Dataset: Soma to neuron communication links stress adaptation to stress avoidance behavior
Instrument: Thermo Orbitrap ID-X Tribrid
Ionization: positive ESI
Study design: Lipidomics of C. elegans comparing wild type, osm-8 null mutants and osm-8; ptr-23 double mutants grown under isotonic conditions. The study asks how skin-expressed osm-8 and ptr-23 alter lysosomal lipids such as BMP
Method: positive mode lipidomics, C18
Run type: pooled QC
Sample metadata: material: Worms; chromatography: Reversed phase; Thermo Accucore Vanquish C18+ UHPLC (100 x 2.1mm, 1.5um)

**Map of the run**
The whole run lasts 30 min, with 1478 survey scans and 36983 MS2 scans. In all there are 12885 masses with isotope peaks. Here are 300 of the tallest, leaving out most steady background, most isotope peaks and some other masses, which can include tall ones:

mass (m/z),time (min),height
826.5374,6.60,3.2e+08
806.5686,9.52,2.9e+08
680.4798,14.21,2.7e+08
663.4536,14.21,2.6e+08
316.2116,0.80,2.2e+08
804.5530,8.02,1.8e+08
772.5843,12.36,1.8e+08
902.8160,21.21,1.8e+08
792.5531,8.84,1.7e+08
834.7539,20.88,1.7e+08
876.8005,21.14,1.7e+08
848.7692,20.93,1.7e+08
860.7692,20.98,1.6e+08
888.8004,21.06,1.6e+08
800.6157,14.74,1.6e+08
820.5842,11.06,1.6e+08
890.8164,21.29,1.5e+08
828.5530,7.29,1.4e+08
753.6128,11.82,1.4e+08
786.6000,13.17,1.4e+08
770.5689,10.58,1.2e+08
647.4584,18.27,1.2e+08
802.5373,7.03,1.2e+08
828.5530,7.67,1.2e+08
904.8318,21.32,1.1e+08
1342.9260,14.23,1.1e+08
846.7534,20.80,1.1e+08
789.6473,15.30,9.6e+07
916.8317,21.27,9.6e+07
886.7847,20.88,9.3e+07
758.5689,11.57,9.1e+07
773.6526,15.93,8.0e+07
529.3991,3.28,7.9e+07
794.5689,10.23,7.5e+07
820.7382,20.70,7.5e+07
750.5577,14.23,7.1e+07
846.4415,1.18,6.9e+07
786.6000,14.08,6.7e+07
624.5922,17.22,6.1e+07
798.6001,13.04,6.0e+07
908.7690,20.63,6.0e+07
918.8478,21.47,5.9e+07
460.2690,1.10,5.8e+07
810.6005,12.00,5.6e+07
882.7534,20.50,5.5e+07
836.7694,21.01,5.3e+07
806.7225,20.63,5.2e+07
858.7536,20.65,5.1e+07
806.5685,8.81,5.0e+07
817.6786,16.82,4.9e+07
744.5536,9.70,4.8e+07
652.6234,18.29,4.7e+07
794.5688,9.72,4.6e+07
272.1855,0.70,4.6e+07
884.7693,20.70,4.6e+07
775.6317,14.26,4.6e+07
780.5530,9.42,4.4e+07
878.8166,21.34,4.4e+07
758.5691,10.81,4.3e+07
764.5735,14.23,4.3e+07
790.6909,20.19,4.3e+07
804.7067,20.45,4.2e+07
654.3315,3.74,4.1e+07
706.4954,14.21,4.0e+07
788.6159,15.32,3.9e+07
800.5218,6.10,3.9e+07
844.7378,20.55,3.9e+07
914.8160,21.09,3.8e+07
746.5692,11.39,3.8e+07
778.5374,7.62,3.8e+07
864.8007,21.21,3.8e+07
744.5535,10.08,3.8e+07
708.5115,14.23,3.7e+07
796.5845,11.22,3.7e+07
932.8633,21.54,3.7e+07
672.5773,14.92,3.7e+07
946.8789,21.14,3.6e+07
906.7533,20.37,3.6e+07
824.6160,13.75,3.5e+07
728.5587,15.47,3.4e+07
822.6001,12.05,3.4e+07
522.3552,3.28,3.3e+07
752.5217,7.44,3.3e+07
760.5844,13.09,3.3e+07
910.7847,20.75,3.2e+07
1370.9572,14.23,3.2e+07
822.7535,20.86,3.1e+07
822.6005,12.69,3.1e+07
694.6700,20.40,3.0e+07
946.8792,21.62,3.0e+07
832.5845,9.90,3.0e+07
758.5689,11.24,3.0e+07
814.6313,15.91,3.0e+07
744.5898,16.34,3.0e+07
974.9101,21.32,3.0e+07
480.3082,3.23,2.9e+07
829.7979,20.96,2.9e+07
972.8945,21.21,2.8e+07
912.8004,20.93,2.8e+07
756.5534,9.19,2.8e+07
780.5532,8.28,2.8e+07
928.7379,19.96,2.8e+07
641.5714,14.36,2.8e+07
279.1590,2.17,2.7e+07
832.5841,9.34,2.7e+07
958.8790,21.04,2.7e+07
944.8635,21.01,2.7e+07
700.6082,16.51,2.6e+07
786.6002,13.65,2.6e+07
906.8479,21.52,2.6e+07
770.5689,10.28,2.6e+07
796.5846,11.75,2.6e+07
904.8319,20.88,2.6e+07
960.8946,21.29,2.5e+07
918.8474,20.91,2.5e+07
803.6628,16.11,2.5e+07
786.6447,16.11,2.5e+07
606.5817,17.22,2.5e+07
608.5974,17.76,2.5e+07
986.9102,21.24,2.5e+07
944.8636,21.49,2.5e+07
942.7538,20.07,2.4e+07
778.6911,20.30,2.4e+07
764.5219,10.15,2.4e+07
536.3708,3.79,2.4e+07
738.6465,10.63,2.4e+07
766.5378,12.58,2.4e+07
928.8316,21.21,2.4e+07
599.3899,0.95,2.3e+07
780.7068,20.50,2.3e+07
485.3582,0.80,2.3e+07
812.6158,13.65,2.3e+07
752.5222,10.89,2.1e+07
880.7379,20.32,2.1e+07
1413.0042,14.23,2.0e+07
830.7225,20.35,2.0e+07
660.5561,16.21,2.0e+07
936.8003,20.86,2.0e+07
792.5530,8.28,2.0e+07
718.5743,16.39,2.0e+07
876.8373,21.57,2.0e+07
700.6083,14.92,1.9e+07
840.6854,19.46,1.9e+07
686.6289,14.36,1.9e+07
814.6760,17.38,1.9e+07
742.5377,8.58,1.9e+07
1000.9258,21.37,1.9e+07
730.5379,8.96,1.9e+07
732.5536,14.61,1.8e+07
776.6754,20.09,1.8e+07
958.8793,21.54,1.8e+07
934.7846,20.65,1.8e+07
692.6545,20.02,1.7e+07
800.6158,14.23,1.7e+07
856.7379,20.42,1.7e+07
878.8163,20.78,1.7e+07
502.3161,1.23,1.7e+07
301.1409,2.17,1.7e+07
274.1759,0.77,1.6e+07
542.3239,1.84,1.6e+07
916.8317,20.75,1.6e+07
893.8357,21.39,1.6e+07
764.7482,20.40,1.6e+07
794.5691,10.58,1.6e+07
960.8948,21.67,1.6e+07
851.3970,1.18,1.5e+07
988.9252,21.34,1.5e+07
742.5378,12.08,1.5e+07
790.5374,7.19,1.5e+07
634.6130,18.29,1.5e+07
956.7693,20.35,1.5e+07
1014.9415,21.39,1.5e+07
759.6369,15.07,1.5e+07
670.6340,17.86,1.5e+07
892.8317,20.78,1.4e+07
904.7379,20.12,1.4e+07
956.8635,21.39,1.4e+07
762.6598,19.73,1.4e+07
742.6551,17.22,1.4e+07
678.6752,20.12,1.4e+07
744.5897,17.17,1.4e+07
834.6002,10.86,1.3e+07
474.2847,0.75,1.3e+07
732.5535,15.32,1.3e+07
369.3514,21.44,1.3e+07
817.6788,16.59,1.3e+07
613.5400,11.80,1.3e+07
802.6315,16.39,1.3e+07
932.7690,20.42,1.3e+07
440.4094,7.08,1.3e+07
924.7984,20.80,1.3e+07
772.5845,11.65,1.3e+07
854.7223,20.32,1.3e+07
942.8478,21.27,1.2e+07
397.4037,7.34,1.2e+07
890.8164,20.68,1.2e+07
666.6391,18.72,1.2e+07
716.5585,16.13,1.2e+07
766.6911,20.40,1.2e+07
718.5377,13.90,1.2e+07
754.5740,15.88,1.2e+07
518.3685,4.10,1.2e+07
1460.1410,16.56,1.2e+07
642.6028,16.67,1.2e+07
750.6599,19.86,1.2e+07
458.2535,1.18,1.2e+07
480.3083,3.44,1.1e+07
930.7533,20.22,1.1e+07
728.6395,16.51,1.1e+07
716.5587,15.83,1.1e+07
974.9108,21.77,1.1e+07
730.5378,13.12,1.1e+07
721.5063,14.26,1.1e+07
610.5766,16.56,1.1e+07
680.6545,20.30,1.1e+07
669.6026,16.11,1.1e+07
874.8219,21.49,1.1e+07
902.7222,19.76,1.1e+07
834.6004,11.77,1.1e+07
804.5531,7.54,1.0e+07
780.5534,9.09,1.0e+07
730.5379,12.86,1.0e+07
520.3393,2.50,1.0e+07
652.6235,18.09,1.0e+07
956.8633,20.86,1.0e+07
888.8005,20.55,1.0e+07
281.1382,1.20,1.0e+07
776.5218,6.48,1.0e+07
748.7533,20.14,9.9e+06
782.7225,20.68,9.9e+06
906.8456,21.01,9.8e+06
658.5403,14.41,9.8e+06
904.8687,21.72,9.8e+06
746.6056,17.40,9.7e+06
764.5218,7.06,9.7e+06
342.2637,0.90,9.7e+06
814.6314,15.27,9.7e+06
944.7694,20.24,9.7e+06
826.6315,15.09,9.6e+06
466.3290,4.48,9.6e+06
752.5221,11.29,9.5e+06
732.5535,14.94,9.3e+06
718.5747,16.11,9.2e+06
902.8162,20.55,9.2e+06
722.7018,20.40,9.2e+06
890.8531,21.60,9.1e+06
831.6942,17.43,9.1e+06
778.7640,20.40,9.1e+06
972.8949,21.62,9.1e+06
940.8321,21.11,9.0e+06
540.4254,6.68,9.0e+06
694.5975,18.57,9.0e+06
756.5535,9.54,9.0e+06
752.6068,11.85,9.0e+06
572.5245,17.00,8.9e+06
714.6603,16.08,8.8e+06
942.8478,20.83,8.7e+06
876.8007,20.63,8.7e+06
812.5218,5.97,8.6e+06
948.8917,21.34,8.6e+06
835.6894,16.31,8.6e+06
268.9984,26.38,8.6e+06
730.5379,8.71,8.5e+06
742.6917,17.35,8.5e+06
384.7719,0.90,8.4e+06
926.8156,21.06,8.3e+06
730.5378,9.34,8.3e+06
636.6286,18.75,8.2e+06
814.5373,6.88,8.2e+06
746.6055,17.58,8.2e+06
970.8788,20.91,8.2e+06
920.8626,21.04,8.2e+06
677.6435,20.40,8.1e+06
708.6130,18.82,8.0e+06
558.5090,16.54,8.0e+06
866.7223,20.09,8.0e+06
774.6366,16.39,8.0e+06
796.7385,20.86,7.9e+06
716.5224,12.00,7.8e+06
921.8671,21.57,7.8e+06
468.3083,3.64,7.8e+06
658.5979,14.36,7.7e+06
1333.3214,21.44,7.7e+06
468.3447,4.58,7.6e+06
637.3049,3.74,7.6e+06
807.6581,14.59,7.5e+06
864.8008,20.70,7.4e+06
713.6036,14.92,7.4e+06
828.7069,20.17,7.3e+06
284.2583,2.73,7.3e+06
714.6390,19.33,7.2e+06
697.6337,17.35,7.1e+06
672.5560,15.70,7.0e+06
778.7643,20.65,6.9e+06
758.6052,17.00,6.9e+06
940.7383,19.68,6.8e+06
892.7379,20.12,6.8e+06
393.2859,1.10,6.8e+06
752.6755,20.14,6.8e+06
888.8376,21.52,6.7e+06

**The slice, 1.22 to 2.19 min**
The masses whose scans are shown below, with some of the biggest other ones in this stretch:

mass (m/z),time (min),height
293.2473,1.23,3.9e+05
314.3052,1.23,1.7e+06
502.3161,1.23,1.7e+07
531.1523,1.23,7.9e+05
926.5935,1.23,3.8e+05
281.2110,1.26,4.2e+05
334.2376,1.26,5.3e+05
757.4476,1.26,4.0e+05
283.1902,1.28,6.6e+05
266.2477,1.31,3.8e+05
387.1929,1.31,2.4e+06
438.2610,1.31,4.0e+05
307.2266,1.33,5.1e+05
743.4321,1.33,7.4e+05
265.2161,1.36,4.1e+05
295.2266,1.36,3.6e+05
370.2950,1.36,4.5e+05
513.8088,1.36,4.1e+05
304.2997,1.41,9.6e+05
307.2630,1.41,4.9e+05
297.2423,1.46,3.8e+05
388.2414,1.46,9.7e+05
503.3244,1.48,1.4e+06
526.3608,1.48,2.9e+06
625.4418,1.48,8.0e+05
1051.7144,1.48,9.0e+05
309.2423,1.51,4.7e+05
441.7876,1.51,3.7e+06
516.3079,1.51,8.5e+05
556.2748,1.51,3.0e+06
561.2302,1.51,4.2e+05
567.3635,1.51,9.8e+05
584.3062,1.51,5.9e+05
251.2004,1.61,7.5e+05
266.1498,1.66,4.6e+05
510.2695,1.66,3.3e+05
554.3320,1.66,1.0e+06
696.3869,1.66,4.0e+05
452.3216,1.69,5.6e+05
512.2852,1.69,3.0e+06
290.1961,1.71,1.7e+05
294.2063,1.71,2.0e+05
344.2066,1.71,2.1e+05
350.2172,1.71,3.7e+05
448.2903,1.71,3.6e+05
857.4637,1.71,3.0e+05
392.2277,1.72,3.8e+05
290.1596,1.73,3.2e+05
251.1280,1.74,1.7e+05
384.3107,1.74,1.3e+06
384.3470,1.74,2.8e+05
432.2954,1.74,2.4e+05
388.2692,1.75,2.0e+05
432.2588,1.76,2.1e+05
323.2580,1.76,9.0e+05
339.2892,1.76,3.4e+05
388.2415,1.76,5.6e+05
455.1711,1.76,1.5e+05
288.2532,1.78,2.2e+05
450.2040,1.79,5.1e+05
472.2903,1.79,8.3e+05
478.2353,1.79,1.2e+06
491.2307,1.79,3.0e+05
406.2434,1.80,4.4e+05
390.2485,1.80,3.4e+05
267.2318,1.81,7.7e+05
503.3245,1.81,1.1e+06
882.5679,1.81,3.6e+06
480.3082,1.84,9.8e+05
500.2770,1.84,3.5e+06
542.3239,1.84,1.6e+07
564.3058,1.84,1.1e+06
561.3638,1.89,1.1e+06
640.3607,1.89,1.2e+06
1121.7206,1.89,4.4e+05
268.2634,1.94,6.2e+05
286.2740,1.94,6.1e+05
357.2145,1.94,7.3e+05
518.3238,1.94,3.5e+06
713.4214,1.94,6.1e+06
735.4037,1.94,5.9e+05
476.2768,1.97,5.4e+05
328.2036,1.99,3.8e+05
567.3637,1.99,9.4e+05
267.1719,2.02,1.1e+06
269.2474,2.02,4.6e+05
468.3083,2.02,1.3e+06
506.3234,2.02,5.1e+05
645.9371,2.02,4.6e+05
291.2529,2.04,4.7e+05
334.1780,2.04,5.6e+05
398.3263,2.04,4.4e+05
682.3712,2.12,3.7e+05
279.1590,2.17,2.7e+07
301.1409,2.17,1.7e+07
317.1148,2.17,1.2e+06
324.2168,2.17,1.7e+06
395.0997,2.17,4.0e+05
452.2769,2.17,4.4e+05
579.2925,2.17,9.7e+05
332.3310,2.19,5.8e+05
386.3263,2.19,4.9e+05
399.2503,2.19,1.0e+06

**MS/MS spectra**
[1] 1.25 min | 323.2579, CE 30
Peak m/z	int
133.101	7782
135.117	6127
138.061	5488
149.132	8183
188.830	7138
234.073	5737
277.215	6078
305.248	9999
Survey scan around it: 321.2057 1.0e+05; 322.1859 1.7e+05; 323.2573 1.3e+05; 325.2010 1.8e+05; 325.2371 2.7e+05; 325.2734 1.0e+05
Composition C20H35O3+; not identified further.

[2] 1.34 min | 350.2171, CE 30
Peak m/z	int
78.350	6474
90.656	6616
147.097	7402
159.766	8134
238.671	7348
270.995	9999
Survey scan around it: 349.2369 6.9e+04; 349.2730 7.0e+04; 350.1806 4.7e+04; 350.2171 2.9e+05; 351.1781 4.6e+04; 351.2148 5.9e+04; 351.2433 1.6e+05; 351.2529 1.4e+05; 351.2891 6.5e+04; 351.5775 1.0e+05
Best ion formula, uncertain: C16H32NO7+. A better scan would help confirm this. Some main peaks are unassigned, so the spectrum may be mixed.

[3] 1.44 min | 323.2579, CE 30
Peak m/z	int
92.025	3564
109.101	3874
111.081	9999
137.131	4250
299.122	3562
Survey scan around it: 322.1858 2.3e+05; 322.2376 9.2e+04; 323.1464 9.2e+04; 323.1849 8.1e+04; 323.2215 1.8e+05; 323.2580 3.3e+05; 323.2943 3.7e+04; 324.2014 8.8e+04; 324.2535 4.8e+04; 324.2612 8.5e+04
Composition C20H35O3+; not identified further.
Assigned peaks:
- 92.025 C6H4O+•
- 109.101 C8H13+
- 111.081 C7H11O+
- 137.131 C10H17+

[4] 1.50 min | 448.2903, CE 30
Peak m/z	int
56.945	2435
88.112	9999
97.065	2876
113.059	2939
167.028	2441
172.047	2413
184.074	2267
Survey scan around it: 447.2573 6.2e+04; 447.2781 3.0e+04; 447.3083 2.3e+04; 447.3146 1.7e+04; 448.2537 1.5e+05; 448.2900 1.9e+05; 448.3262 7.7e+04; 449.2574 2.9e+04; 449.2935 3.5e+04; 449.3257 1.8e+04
Fragments with one fitting formula: 113.059 C6H9O2+, 97.065 C6H9O+, 88.112 C5H14N+. No confident formula. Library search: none. The spectrum may be mixed.

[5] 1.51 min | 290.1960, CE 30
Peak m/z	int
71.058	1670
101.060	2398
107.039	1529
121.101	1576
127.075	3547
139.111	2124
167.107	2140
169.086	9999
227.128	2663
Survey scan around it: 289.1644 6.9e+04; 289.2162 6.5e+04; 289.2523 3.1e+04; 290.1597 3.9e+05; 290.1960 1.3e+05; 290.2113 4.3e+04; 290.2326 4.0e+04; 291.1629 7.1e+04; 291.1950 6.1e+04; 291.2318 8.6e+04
Best ion formula, uncertain: C14H28NO5+. The spectrum may be mixed.

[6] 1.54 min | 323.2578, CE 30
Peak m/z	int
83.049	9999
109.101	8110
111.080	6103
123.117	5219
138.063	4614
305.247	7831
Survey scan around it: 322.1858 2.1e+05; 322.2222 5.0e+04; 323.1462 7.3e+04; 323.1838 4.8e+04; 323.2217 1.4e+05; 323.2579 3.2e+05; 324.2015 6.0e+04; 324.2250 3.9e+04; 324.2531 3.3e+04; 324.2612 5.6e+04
Composition C20H35O3+; not identified further.
Assigned peaks:
- 83.049 C5H7O+
- 109.101 C8H13+
- 111.080 C7H11O+
- 123.117 C9H15+
- 305.247 C20H33O2+ (H2O lost)

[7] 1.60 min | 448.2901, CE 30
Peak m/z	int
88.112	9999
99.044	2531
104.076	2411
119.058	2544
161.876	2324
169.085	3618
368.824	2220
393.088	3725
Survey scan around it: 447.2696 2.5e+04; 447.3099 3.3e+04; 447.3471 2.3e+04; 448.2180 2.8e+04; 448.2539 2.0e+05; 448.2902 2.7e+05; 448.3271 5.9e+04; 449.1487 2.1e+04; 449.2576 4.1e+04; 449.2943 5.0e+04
Fragments with one fitting formula: 99.044 C5H7O2+, 88.112 C5H14N+. No confident formula. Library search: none. The spectrum may be mixed.

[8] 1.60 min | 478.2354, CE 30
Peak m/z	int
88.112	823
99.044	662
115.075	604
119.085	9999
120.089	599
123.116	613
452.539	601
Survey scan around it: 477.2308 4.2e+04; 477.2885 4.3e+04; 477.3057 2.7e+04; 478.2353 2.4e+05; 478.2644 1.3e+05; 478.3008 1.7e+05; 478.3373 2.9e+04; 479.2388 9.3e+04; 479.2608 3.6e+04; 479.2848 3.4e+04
Fragments with one fitting formula: 119.085 C9H11+, 115.075 C6H11O2+, 99.044 C5H7O2+, 88.112 C5H14N+. Formula candidates: C25H37NO6P+, score 0.16. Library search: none. The spectrum may be mixed.

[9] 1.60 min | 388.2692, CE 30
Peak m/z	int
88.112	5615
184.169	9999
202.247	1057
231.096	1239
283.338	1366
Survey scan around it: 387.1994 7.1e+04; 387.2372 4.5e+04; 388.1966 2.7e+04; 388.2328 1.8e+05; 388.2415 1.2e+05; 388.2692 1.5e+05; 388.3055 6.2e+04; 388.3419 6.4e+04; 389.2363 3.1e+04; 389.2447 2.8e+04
Best ion formula, uncertain: C20H38NO6+. The spectrum may be mixed.
Assigned peaks:
- 88.112 C5H14N+
- 184.169 C11H22NO+

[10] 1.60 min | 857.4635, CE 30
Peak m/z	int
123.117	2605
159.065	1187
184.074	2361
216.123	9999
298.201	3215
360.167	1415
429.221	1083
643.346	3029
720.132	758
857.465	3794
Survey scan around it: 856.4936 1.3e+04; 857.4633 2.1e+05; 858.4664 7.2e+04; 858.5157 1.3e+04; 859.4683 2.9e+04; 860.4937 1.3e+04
Fragments with one fitting formula: 159.065 C7H11O4+, 123.117 C9H15+. No confident formula. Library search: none.

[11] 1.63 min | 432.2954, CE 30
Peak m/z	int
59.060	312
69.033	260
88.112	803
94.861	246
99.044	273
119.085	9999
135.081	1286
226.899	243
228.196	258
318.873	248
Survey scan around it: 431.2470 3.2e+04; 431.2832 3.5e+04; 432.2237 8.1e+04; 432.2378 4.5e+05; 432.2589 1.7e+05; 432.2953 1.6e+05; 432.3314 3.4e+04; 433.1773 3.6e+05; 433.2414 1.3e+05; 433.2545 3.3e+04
Formula candidates: C22H42NO7+, score 0.83. Assuming C22H42NO7+: fragments: 135.081 C9H11O+, 119.085 C9H11+. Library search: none. The spectrum may be mixed.

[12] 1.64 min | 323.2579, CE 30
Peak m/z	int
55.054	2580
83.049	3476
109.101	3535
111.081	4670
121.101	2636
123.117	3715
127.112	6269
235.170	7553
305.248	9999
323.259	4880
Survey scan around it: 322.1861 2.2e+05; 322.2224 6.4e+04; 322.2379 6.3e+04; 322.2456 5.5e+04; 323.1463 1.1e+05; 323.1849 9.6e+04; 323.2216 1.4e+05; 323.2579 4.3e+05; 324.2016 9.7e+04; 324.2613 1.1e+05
Composition C20H35O3+; not identified further.
Assigned peaks:
- 55.054 C4H7+
- 83.049 C5H7O+
- 109.101 C8H13+
- 111.081 C7H11O+
- 121.101 C9H13+
- 123.117 C9H15+
- 127.112 C8H15O+
- 235.170 C15H23O2+ (C5H12O lost)
- 323.259 C20H35O3+ (precursor)

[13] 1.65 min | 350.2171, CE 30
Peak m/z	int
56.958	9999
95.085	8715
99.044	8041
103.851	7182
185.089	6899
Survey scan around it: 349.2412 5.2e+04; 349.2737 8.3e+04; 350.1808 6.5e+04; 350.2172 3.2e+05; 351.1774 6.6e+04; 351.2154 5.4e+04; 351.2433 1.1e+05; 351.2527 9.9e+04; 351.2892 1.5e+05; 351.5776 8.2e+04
Best ion formula, uncertain: C16H32NO7+. Another ion of the same compound would help confirm this. Some main peaks are unassigned, so the spectrum may be mixed.

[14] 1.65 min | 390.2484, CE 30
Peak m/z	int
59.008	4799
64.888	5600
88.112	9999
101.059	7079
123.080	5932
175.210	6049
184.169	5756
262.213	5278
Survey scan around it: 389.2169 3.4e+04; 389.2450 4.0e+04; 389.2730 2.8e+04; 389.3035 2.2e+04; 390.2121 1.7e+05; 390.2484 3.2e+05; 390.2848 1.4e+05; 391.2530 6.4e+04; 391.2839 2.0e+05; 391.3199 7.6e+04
Best ion formula, uncertain: C19H36NO7+. A better scan would help confirm this. The spectrum may be mixed.
Assigned peaks:
- 88.112 C5H14N+
- 101.059 C5H9O2+
- 123.080 C8H11O+
- 184.169 C11H22NO+

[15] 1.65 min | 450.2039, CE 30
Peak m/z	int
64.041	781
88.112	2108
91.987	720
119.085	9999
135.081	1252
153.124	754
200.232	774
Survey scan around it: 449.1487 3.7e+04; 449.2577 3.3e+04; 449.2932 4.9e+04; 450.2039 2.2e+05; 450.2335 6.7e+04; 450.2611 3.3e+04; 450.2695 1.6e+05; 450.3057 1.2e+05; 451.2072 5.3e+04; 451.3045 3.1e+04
Fragments with one fitting formula: 119.085 C9H11+, 88.112 C5H14N+. Formula candidates: C23H33NO6P+, score 0.30; C24H33ClNO5+, score 0.11. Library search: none. The spectrum may be mixed.

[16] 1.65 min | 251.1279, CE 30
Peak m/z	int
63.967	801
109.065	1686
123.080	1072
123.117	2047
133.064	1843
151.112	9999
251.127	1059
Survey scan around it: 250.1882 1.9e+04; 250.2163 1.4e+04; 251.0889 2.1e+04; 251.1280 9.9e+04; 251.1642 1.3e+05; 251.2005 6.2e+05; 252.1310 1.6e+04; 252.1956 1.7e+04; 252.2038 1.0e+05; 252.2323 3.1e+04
Best ion formula, uncertain: C14H19O4+. The spectrum may be mixed.
Assigned peaks:
- 109.065 C7H9O+
- 123.080 C8H11O+
- 123.117 C9H15+
- 133.064 C9H9O+
- 151.112 C10H15O+
- 251.127 C14H19O4+ (precursor)

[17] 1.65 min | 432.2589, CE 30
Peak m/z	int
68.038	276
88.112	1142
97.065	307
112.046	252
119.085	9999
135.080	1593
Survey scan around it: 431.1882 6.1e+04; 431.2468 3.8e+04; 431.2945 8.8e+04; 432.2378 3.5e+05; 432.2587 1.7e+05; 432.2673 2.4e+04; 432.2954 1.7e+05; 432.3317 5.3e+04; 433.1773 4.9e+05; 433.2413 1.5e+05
Fragments with one fitting formula: 135.080 C9H11O+, 119.085 C9H11+, 88.112 C5H14N+. No confident formula. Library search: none. The spectrum may be mixed.

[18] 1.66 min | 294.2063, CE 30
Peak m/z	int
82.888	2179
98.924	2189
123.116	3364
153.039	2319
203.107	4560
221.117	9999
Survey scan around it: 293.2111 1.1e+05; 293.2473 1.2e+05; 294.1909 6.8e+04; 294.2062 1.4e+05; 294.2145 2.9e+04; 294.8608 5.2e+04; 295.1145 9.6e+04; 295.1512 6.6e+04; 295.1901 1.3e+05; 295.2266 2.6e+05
Best ion formula, uncertain: C17H28NO3+. The spectrum may be mixed.
Assigned peaks:
- 123.116 C9H15+
- 221.117 C13H17O3+ (C4H11N lost)

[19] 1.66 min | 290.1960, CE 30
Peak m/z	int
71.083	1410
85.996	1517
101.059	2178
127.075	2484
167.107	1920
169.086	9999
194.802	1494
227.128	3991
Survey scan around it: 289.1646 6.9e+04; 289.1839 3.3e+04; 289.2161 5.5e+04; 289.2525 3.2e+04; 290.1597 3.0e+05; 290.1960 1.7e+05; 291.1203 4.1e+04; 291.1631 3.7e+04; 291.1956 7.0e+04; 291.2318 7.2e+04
Likely formula C14H24O5 ([M+NH4]+, ion C14H28NO5+). Some main peaks are unassigned, so the spectrum may be mixed. The spectrum may be mixed.

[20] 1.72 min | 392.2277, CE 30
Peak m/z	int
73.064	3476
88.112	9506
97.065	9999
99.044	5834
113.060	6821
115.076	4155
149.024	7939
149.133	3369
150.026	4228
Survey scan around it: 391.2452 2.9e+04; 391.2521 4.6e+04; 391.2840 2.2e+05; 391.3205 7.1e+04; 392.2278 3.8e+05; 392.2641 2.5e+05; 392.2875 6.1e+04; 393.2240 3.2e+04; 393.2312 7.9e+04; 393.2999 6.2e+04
Best ion formula, uncertain: C18H34NO8+. The spectrum may be mixed.
Assigned peaks:
- 73.064 C4H9O+
- 97.065 C6H9O+
- 99.044 C5H7O2+
- 113.060 C6H9O2+
- 115.076 C6H11O2+
- 149.024 C8H5O3+
- 149.133 C11H17+

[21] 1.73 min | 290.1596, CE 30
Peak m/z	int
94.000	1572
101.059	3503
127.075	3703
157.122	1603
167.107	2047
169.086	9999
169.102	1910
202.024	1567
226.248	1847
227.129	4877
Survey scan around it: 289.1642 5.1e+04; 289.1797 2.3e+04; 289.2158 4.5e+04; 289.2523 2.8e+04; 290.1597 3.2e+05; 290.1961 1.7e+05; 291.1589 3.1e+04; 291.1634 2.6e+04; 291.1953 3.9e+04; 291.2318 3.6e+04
Likely formula C13H20O6 ([M+NH4]+, ion C13H24NO6+). A better scan would help confirm this.
Ranked candidates for C13H20O6 [M+NH4]+:
- 6,8-dioxotridecanedioic acid, O=C(O)CCCCC(=O)CC(=O)CCCCC(=O)O (0.04)
- CCC1CC(=O)OC(C)CC(=O)OC(C)CC(=O)O1 (0.03)
- CC(C)(CC(=O)CC(=O)CC(C)(C)C(=O)O)C(=O)O (in silico) (0.03)
- other (0.90)
Assigned peaks:
- 101.059 C5H9O2+
- 127.075 C7H11O2+
- 157.122 C9H17O2+
- 167.107 C10H15O2+
- 169.086 C9H13O3+

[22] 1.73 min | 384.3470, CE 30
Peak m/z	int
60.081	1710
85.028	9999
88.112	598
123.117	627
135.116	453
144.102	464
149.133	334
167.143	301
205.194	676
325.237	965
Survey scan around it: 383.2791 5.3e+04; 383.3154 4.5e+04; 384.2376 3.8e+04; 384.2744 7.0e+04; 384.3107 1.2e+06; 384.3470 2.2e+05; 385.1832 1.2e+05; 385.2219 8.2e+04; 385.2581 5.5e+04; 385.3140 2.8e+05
Best ion formula, uncertain: C23H46NO3+. The spectrum may be mixed.
Assigned peaks:
- 60.081 C3H10N+
- 85.028 C4H5O2+
- 88.112 C5H14N+
- 123.117 C9H15+
- 135.116 C10H15+
- 144.102 C7H14NO2+
- 205.194 C15H25+

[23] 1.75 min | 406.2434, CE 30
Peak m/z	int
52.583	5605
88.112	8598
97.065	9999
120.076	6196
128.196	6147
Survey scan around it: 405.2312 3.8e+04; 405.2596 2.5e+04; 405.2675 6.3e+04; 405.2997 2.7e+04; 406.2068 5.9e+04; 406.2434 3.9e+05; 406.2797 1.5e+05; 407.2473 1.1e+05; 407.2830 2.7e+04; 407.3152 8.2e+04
Best ion formula, uncertain: C19H36NO8+. A better scan would help confirm this.
Assigned peaks:
- 88.112 C5H14N+
- 97.065 C6H9O+

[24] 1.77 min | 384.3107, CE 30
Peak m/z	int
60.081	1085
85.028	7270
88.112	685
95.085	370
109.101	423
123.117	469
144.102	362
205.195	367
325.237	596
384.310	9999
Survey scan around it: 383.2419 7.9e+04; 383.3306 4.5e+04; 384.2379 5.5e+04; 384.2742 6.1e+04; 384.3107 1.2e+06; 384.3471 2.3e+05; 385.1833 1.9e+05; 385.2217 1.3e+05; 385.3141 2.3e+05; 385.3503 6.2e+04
Level 3: CAR 15:1 | C22H41NO4 | [M+H]+.
Assigned peaks:
- 60.081 C3H10N+
- 85.028 C4H5O2+
- 88.112 C5H14N+
- 95.085 C7H11+
- 109.101 C8H13+
- 123.117 C9H15+
- 144.102 C7H14NO2+
- 205.195 C15H25+
- 325.237 C19H33O4+ (C3H9N lost)
- 384.310 C22H42NO4+ (precursor)

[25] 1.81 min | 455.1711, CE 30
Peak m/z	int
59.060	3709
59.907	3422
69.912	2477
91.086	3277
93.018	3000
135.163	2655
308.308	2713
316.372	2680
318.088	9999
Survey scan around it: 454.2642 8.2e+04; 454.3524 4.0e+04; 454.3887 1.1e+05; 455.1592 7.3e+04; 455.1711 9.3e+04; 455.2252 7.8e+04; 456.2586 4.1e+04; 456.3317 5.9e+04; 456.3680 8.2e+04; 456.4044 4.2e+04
Fragments with one fitting formula: 91.086 C3H11N2O+, 59.060 C2H7N2+. No confident formula. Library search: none. The spectrum may be mixed.

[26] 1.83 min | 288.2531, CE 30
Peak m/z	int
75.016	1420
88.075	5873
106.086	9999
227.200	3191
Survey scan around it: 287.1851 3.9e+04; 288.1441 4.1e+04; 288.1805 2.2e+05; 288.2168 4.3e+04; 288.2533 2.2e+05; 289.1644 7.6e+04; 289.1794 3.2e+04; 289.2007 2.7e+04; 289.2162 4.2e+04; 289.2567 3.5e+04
Lauryl diethanolamide, CCCCCCCCCCCC(=O)N(CCO)CCO or a close isomer (C16H33NO3, [M+H]+). Class: Fatty Acyls.
Ranked candidates for C16H33NO3 [M+H]+:
- Lauryl diethanolamide, CCCCCCCCCCCC(=O)N(CCO)CCO (0.16)
- other (0.84)
Assigned peaks:
- 88.075 C4H10NO+
- 106.086 C4H12NO2+
- 227.200 C14H27O2+ (C2H7NO lost)

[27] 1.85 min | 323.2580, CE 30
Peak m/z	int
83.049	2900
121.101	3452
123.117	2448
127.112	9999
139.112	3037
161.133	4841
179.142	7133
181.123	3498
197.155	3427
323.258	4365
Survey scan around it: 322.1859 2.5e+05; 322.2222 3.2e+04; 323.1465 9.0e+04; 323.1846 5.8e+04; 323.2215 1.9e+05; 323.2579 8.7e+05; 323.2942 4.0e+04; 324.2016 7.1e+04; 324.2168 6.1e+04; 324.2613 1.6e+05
Composition C20H35O3+; not identified further.
Assigned peaks:
- 83.049 C5H7O+
- 121.101 C9H13+
- 123.117 C9H15+
- 127.112 C8H15O+
- 139.112 C9H15O+
- 161.133 C12H17+
- 179.142 C12H19O+
- 181.123 C11H17O2+
- 323.258 C20H35O3+ (precursor)

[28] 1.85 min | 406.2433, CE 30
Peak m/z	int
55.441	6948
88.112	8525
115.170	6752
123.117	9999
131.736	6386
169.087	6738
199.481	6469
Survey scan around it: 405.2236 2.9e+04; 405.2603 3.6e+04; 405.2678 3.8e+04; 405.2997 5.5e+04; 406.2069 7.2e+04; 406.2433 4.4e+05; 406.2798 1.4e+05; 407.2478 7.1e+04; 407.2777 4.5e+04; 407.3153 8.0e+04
Best ion formula, uncertain: C19H36NO8+. A better scan would help confirm this. Some main peaks are unassigned, so the spectrum may be mixed.

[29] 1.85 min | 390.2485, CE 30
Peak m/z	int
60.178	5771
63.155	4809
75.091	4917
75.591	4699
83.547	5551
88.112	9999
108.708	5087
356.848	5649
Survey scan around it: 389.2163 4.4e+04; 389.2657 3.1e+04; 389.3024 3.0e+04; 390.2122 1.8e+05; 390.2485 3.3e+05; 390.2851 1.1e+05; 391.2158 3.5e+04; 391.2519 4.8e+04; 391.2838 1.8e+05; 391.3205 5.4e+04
Best ion formula, uncertain: C19H36NO7+. A better scan would help confirm this. Some main peaks are unassigned, so the spectrum may be mixed.

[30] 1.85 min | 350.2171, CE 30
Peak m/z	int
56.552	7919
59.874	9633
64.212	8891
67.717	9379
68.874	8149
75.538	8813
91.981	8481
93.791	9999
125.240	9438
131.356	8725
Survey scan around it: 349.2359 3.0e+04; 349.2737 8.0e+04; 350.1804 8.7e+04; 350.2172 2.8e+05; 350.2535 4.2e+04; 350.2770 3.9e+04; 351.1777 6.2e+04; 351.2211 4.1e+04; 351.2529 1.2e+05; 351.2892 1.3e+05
Composition C16H32NO7+; not identified further. A better scan would help confirm this. Some main peaks are unassigned, so the spectrum may be mixed.

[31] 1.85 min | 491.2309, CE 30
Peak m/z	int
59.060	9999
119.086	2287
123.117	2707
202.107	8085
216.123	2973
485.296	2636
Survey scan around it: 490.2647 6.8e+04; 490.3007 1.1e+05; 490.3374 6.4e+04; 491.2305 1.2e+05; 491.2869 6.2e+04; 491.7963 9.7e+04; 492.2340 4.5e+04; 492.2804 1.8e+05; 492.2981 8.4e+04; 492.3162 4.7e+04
Fragments with one fitting formula: 123.117 C9H15+, 119.086 C9H11+, 59.060 C2H7N2+. No confident formula. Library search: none. The spectrum may be mixed.

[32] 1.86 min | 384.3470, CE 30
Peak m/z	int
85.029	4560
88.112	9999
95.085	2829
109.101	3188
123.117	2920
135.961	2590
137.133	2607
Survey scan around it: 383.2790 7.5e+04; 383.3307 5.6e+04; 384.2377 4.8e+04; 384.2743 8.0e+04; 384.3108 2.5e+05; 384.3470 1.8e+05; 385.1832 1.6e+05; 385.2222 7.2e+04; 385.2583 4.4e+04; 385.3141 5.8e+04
Composition C23H46NO3+; not identified further.
Assigned peaks:
- 85.029 C4H5O2+
- 88.112 C5H14N+
- 95.085 C7H11+
- 109.101 C8H13+
- 123.117 C9H15+
- 137.133 C10H17+

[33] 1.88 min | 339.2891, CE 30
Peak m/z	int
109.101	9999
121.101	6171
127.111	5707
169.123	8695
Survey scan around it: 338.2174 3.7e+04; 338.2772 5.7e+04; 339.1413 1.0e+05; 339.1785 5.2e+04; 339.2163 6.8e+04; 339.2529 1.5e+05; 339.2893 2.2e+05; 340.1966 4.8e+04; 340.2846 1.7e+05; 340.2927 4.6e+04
Composition C21H39O3+; not identified further. Possibly formed in the source.
Assigned peaks:
- 109.101 C8H13+
- 121.101 C9H13+
- 127.111 C8H15O+
- 169.123 C10H17O2+

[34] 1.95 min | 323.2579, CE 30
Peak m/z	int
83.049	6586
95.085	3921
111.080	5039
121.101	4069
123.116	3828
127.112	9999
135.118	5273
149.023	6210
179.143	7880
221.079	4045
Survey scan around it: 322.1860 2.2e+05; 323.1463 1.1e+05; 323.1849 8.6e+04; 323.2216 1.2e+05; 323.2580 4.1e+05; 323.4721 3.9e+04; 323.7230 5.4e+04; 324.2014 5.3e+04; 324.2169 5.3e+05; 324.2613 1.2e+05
Likely formula C20H34O3 ([M+H]+, ion C20H35O3+).
Ranked candidates for C20H34O3 [M+H]+:
- CC=C(C)C(=O)CC1C(C)(O)CCC2(O)C(C)(C)CCCC12C (0.09)
- 3,7,11-trimethyl-12-(oxan-2-yloxy)dodeca-1,6,10-trien-3-ol, C=CC(C)(O)CCC=C(C)CCC=C(C)COC1CCCCO1 (0.05)
- C=C1CCC2OC2(C)CCC(C(C)C)C=CC(C)(O)CCC1O (0.04)
- other (0.82)
Assigned peaks:
- 83.049 C5H7O+
- 95.085 C7H11+
- 111.080 C7H11O+
- 121.101 C9H13+
- 123.116 C9H15+
- 127.112 C8H15O+
- 179.143 C12H19O+

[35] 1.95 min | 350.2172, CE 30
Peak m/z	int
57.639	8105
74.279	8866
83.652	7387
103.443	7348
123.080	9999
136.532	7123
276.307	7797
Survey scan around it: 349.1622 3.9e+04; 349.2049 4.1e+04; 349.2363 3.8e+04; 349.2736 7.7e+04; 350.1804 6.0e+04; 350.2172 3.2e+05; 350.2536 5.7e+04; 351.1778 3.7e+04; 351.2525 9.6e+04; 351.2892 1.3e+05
Composition C16H32NO7+; not identified further. A better scan would help confirm this. Some main peaks are unassigned, so the spectrum may be mixed.

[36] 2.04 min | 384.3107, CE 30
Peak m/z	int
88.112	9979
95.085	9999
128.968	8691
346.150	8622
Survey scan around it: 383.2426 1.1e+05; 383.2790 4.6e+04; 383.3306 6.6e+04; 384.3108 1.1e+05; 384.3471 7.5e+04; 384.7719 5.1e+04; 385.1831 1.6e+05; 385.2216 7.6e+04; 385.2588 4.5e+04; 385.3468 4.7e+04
Composition C22H42NO4+; not identified further.
Assigned peaks:
- 88.112 C5H14N+
- 95.085 C7H11+

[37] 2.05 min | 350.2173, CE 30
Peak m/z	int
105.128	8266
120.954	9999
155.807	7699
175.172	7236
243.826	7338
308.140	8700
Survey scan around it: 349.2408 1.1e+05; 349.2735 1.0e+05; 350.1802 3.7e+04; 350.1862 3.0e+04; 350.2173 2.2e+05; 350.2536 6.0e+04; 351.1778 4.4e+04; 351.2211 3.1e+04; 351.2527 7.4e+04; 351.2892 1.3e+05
Composition C16H32NO7+; not identified further. A better scan would help confirm this. Some main peaks are unassigned, so the spectrum may be mixed. The spectrum may be mixed.

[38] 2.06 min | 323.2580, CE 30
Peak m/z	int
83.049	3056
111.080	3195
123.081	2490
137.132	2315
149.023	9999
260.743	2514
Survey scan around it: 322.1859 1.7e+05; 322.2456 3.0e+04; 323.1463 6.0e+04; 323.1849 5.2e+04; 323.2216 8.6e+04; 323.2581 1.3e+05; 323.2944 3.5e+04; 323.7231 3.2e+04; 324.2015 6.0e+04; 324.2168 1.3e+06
Best ion formula, uncertain: C20H35O3+. The spectrum may be mixed.

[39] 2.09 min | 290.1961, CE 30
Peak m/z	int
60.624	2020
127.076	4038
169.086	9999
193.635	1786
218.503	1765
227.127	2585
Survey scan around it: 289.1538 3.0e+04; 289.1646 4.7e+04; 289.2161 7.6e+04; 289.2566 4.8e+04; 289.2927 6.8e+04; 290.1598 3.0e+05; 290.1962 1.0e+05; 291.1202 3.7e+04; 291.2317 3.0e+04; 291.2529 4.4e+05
Best ion formula, uncertain: C14H28NO5+. Some main peaks are unassigned, so the spectrum may be mixed. The spectrum may be mixed.

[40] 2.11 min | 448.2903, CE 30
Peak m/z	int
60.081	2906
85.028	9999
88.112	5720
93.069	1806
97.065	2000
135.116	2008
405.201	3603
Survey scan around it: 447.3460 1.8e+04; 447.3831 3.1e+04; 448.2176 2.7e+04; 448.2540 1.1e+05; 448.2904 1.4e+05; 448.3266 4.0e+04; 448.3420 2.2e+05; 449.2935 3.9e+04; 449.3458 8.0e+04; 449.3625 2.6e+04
Fragments with one fitting formula: 135.116 C10H15+, 88.112 C5H14N+, 85.028 C4H5O2+, 60.081 C3H10N+. Possible markers: 85.028 (the acylcarnitine marker). No confident formula. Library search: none. The spectrum may be mixed.

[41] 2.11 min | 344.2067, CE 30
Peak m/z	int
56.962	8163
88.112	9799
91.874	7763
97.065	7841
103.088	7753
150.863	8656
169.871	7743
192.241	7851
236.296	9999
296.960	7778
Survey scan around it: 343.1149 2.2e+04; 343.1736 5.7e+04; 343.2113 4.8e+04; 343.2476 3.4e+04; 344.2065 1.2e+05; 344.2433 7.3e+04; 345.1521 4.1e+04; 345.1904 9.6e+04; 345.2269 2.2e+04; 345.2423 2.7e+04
Best ion formula, uncertain: C17H30NO6+. Another ion of the same compound would help confirm this. Some main peaks are unassigned, so the spectrum may be mixed.

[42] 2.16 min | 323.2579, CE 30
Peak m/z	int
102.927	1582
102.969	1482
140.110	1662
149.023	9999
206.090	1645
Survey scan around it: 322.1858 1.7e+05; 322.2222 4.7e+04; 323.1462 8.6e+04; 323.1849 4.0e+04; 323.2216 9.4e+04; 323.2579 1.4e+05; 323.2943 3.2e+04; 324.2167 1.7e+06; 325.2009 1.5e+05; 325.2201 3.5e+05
Composition C20H35O3+; not identified further. A better scan would help confirm this. The spectrum may be mixed.

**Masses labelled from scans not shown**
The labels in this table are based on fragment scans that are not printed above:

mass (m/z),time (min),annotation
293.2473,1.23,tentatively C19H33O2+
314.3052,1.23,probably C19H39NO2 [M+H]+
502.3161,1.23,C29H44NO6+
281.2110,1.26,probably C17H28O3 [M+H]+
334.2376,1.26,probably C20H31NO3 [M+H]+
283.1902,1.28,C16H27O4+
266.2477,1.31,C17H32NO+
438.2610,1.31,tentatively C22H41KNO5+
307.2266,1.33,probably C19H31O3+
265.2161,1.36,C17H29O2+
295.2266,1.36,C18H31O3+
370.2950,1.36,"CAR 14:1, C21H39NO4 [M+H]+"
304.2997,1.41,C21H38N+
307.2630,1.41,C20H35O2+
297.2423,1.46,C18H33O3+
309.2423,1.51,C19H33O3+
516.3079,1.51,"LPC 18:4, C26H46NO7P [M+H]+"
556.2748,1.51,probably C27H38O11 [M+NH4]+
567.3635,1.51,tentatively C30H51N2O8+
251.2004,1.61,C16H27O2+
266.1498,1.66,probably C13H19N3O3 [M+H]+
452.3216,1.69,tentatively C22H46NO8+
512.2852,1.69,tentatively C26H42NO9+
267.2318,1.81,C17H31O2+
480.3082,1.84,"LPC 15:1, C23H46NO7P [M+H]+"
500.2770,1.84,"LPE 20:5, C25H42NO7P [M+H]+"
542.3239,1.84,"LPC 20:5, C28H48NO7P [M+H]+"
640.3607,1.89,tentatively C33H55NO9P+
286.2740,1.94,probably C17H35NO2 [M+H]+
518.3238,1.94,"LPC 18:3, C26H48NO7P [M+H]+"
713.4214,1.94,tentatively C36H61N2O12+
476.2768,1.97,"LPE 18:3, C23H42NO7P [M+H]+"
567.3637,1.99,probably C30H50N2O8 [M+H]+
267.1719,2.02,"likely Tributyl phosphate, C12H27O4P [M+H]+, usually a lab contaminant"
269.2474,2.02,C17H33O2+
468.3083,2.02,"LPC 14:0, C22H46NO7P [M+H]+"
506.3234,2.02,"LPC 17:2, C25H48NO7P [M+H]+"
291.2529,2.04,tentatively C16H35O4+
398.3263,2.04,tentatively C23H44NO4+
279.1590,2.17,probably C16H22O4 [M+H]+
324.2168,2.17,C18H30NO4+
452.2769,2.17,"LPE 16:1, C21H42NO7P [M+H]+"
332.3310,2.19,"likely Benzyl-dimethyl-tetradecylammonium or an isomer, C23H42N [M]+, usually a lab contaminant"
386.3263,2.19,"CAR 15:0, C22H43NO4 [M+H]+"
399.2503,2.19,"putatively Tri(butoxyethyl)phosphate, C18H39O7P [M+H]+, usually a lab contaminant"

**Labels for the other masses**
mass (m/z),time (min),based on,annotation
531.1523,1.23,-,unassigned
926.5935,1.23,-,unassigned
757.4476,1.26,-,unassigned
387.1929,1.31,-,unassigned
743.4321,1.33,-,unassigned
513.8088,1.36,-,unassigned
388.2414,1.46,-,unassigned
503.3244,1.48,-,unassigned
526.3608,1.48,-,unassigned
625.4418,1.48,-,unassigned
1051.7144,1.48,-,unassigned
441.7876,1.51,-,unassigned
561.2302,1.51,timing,probably [M+Na]+ of the molecule that gives 556.2748 (C27H38O11)
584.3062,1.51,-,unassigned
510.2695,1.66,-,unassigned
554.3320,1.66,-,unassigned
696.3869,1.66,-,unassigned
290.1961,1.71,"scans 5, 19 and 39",probably C14H24O5 [M+NH4]+ (the spectrum may be mixed)
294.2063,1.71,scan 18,tentatively C17H28NO3+ (the spectrum may be mixed)
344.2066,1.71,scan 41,tentatively C17H30NO6+ (the spectrum may be mixed)
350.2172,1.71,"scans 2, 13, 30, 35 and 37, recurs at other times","tentatively C16H32NO7+ (the spectrum may be mixed) (perhaps background, or a peak's tail)"
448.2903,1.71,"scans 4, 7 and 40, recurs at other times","unassigned (perhaps background, or a peak's tail)"
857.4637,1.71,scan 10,unassigned
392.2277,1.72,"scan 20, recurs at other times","tentatively C18H34NO8+ (the spectrum may be mixed) (perhaps background, or a peak's tail)"
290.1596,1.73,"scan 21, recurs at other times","probably C13H20O6 [M+NH4]+ (perhaps background, or a peak's tail)"
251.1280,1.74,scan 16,tentatively C14H19O4+ (the spectrum may be mixed)
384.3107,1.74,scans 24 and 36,"CAR 15:1, C22H41NO4 [M+H]+"
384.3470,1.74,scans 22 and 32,tentatively C23H46NO3+ (the spectrum may be mixed)
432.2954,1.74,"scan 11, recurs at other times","unassigned (perhaps background, or a peak's tail)"
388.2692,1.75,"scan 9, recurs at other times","tentatively C20H38NO6+ (the spectrum may be mixed) (perhaps background, or a peak's tail)"
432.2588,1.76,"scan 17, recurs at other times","unassigned (perhaps background, or a peak's tail)"
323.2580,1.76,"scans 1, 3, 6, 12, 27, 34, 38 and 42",probably C20H34O3 [M+H]+
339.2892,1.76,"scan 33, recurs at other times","C21H39O3+ (perhaps background, or a peak's tail)"
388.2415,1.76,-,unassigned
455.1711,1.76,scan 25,unassigned
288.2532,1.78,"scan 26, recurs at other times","Lauryl diethanolamide or an isomer, C16H33NO3 [M+H]+, usually a lab contaminant (perhaps background, or a peak's tail)"
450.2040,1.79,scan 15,unassigned
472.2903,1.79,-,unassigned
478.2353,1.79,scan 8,unassigned
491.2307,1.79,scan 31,unassigned
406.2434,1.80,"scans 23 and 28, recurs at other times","tentatively C19H36NO8+ (perhaps background, or a peak's tail)"
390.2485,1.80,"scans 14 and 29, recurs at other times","tentatively C19H36NO7+ (the spectrum may be mixed) (perhaps background, or a peak's tail)"
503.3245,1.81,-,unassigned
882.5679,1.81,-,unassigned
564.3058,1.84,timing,probably [M+Na]+ of the molecule that gives 542.3239 (LPC 20:5)
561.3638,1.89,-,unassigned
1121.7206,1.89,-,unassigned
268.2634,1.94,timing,probably [M+H-H2O]+ of the molecule that gives 286.2740 (C17H35NO2)
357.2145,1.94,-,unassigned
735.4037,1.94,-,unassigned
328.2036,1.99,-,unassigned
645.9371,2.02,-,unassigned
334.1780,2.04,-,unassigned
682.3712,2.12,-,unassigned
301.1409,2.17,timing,probably [M+Na]+ of the molecule that gives 279.1590 (C16H22O4)
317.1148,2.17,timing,probably [M+K]+ of the molecule that gives 279.1590 (C16H22O4)
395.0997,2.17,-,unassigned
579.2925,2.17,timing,probably [2M+Na]+ of the molecule that gives 279.1590 (C16H22O4)

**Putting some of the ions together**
- At 1.51 min, 2 masses probably come from one molecule, C27H38O11: 556.2748 [M+NH4]+ and 561.2302 [M+Na]+.
- At 1.84 min, 2 masses probably come from one molecule, LPC 20:5 (C28H48NO7P): 542.3239 [M+H]+ and 564.3058 [M+Na]+.
- At 1.94 min, 2 masses probably come from one molecule, C17H35NO2: 286.2740 [M+H]+ and 268.2634 [M+H-H2O]+.
- At 2.17 min, 4 masses probably come from one molecule, C16H22O4: 279.1590 [M+H]+, 301.1409 [M+Na]+, 317.1148 [M+K]+ and 579.2925 [2M+Na]+.